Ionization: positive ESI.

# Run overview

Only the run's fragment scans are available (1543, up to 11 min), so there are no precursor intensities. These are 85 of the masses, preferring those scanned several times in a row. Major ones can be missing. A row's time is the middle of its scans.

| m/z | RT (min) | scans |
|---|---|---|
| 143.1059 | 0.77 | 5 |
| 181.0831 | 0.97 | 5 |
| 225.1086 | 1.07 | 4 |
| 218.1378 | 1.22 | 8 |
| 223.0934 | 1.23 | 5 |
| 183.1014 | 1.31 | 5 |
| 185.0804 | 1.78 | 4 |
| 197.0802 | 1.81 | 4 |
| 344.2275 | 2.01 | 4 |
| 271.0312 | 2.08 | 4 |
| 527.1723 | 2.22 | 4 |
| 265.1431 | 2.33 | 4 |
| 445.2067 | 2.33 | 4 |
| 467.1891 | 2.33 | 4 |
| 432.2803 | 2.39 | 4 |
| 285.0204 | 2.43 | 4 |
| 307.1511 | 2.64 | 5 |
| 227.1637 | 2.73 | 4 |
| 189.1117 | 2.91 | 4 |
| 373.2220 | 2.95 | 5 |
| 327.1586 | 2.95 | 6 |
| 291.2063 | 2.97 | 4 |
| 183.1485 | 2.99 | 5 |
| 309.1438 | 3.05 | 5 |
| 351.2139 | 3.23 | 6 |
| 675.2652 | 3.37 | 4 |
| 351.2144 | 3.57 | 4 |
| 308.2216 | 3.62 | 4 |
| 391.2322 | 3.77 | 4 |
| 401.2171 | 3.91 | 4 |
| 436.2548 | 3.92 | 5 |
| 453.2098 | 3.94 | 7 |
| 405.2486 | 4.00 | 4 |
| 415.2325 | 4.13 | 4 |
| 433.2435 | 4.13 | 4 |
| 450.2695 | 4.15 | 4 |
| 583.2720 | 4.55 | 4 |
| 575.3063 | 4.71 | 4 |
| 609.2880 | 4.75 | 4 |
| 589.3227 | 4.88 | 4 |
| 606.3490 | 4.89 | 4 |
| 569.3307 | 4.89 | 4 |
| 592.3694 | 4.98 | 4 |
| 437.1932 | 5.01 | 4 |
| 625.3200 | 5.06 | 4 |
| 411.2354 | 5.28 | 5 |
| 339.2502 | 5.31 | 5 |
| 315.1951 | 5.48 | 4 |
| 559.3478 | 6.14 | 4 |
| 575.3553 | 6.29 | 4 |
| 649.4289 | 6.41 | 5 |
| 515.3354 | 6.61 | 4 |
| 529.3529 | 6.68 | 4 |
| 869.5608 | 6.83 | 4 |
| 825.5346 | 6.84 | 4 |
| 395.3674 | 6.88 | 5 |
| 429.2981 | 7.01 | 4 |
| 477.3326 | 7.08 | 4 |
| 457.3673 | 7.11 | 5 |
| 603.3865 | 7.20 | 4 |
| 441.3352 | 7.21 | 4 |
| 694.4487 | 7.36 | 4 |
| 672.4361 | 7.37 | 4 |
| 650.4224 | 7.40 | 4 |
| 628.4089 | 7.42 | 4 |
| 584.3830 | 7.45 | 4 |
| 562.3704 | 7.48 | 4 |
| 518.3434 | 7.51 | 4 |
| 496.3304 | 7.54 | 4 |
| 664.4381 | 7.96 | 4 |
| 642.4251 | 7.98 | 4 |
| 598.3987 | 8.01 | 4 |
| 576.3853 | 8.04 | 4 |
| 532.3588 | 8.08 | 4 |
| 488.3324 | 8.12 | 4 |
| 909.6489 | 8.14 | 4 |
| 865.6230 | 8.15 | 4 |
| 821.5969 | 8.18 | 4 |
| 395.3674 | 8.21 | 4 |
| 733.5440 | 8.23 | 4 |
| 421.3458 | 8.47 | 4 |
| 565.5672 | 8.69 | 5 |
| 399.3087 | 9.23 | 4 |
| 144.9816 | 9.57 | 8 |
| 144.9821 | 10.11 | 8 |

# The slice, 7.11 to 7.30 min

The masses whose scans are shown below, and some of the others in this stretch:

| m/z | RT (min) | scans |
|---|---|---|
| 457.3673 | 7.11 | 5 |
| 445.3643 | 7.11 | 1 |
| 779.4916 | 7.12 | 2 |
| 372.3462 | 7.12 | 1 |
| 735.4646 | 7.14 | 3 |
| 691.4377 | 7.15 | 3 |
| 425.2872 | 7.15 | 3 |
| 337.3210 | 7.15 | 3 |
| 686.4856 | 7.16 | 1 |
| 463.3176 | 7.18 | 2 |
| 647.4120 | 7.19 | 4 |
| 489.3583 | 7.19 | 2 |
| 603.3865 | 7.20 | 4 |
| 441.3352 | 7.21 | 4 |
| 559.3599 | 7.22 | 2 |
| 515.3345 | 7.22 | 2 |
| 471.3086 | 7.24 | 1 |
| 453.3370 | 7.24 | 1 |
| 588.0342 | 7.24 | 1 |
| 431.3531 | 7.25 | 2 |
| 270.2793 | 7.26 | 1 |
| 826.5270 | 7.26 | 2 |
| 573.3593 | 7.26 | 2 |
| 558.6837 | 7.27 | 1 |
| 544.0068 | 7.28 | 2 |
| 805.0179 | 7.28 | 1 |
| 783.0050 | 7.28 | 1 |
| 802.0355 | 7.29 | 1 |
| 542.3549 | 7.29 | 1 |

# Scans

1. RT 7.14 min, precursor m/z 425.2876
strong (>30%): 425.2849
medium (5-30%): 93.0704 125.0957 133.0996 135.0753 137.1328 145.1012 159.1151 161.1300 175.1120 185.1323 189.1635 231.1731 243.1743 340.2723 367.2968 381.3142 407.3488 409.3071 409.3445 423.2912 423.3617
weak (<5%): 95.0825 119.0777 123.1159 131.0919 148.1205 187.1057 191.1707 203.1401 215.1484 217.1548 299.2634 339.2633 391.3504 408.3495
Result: Fragments with one fitting formula: 145.1012 C11H13+, 137.1328 C10H17+, 125.0957 C8H13O+, 123.1159 C9H15+, 93.0704 C7H9+.

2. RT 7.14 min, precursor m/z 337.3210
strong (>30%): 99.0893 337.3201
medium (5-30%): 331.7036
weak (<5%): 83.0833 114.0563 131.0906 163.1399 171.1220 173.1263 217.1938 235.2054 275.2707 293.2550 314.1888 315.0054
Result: Best ion formula, uncertain: C21H41N2O+. A better scan would help confirm this.

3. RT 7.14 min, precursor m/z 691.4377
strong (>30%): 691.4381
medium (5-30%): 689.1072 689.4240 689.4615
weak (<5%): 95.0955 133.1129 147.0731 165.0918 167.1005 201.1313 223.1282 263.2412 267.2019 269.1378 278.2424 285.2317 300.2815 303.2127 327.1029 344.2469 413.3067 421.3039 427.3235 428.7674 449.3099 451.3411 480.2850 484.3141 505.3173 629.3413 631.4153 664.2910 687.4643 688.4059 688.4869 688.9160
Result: Neutral losses: C2H4O2 to 631.4153.

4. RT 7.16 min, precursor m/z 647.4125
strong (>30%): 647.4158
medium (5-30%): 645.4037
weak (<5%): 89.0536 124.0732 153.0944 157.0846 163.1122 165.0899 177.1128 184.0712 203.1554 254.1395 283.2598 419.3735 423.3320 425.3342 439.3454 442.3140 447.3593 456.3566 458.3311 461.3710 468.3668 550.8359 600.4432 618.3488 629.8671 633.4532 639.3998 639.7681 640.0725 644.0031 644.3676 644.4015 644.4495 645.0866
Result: Fragments with one fitting formula: 163.1122 C11H15O+.

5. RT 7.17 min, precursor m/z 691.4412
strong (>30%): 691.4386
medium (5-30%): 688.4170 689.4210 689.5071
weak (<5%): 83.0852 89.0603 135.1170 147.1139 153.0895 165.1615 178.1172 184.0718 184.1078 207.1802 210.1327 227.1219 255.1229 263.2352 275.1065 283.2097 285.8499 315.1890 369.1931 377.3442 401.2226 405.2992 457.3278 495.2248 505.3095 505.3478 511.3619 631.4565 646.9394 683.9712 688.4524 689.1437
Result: Fragments with one fitting formula: 135.1170 C10H15+, 83.0852 C6H11+.

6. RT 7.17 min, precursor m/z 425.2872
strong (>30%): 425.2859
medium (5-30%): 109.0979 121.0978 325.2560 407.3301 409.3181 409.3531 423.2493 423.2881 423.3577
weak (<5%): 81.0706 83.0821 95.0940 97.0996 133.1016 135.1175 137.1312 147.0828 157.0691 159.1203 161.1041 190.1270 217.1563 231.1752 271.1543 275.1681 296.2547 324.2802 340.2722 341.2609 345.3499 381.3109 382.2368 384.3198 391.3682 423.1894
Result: Best ion formula, uncertain: C22H42NaO6+.

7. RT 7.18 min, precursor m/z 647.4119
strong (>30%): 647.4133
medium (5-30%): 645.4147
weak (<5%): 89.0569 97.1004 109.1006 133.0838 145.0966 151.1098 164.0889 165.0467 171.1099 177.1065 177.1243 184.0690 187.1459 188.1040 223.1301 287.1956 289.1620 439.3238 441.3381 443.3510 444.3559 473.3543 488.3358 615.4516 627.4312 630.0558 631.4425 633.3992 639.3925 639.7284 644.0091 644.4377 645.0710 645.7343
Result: Fragments with one fitting formula: 145.0966 C6H13N2O2+, 109.1006 C8H13+, 97.1004 C7H13+.

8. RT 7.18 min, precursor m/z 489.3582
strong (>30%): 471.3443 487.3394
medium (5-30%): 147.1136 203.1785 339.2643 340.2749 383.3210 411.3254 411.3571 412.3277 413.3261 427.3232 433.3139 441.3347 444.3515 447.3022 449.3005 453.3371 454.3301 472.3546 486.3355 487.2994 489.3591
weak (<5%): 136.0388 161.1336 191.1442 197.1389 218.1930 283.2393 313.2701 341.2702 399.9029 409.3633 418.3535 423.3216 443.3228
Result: The ion is C30H49O5+. Confidence 0.99.
Peak assignments:
489.3591 = precursor
472.3546 = C30H48O4+•
471.3443 = C30H47O4+ (H2O lost)
453.3371 = C30H45O3+ (2 H2O lost)
441.3347 = C29H45O3+ (CH4O2 lost)
413.3261 = C24H45O5+ (C6H4 lost)
411.3254 = C28H43O2+ (C2H6O3 lost)
203.1785 = C15H23+

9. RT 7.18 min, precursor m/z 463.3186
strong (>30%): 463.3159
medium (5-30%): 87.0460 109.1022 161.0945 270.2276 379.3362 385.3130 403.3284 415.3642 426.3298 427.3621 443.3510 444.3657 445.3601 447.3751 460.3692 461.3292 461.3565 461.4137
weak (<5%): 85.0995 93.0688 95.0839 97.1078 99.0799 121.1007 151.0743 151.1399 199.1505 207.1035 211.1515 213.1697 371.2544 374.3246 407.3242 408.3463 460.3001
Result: The ion is C29H44NaO3+. This ion alone may not settle the call.

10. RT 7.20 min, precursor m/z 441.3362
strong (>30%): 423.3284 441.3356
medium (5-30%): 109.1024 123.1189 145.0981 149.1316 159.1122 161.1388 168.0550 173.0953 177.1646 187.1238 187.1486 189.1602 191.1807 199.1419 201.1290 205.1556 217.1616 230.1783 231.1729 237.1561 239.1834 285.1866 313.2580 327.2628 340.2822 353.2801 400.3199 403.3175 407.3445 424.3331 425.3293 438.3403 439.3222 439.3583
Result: The ion is C29H45O3+.

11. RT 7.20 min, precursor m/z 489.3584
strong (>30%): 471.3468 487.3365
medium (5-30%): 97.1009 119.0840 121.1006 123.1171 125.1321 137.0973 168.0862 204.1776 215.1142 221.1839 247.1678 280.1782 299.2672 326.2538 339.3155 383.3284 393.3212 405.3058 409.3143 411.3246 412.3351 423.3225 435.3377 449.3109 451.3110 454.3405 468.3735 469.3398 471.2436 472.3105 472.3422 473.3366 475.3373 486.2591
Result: The ion is C30H49O5+.

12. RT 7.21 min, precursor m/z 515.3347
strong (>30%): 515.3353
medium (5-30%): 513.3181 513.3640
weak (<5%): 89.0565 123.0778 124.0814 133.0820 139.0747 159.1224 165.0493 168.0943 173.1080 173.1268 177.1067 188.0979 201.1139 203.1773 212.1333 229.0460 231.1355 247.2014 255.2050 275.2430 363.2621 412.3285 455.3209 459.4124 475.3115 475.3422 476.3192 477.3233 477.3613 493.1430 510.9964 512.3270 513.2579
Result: Best ion formula, uncertain: C29H48NaO6+.

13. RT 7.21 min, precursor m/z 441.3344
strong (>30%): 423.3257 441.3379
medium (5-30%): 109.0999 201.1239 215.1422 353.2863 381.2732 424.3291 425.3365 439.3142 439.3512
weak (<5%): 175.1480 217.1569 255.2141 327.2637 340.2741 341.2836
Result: Likely formula C29H44O3 ([M+H]+, ion C29H45O3+). Confidence 0.80.
Peak assignments:
441.3379 = precursor
423.3257 = C29H43O2+ (H2O lost)
341.2836 = C24H37O+
215.1422 = C15H19O+
175.1480 = C13H19+

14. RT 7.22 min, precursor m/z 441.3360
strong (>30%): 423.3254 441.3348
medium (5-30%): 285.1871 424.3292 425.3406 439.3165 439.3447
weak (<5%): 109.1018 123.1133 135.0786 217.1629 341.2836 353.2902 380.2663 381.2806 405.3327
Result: The ion is C29H45O3+. A better scan would help confirm this. Confidence 0.95.
Peak assignments:
441.3348 = precursor
423.3254 = C29H43O2+ (H2O lost)
341.2836 = C24H37O+
109.1018 = C8H13+

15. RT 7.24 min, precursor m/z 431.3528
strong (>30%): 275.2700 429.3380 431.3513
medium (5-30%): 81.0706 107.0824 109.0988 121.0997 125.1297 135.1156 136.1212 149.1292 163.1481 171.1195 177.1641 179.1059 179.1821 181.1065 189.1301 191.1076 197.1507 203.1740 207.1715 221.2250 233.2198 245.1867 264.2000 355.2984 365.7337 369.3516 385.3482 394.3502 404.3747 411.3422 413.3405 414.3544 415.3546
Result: Best ion formula, uncertain: C28H47O3+.

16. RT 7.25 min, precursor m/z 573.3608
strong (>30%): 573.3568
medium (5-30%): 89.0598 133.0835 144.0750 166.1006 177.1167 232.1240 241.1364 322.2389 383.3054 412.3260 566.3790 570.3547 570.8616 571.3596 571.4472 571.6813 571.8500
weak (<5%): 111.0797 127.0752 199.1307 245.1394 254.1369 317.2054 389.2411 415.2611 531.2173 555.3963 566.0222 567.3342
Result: Fragments with one fitting formula: 127.0752 C7H11O2+, 89.0598 C4H9O2+. Possible markers: 89.0598 (polyethylene glycol unit).

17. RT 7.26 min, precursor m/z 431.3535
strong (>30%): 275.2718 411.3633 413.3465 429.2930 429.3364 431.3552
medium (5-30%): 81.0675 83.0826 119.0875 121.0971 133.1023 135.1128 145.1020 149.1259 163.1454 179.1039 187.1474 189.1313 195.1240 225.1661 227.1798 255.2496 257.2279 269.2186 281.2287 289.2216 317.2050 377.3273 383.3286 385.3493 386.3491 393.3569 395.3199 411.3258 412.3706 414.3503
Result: Fragments with one fitting formula: 135.1128 C5H15N2O2+, 121.0971 C4H13N2O2+.

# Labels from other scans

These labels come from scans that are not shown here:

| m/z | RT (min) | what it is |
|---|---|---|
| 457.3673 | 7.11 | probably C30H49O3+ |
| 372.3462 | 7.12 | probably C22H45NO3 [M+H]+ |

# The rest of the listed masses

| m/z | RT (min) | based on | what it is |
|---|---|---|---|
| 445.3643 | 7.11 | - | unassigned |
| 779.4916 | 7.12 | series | probably a PEG-type polymer or detergent, one of a series 44.026 Da apart in neutral mass |
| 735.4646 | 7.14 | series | probably a PEG-type polymer or detergent, one of a series 44.026 Da apart in neutral mass |
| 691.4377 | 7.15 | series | probably a PEG-type polymer or detergent, one of a series 44.026 Da apart in neutral mass |
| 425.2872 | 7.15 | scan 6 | tentatively C22H42NaO6+ |
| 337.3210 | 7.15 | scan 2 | tentatively C21H41N2O+ |
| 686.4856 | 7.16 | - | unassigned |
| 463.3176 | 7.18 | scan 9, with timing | probably [M+Na]+ of the molecule that gives 441.3352 (C29H44O3) |
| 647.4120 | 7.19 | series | probably a PEG-type polymer or detergent, one of a series 44.026 Da apart in neutral mass |
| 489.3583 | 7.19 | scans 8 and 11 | C30H49O5+ |
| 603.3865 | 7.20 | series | probably a PEG-type polymer or detergent, one of a series 44.026 Da apart in neutral mass |
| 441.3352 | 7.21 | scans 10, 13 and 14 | probably C29H44O3 [M+H]+ |
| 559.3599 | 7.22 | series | probably a PEG-type polymer or detergent, one of a series 44.026 Da apart in neutral mass |
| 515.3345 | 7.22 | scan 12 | tentatively C29H48NaO6+, in a PEG-type series, so probably a contaminant |
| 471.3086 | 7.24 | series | probably a PEG-type polymer or detergent, one of a series 44.026 Da apart in neutral mass |
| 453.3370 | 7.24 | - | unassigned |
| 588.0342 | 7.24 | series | probably a PEG-type polymer or detergent, one of a series 44.026 Da apart in neutral mass |
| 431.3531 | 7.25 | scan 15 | tentatively C28H47O3+ |
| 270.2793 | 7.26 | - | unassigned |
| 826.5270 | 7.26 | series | probably a PEG-type polymer or detergent, one of a series 44.026 Da apart in neutral mass |
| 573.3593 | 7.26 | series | probably a PEG-type polymer or detergent, one of a series 44.026 Da apart in neutral mass |
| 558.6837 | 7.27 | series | probably a PEG-type polymer or detergent, one of a series 44.026 Da apart in neutral mass |
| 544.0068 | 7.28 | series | probably a PEG-type polymer or detergent, one of a series 44.026 Da apart in neutral mass |
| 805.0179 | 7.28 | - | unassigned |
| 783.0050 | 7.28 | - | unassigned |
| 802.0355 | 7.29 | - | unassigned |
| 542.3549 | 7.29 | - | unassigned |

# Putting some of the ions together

- At 7.21 min, 2 masses probably come from one molecule, C29H44O3: 441.3352 [M+H]+ and 463.3176 [M+Na]+.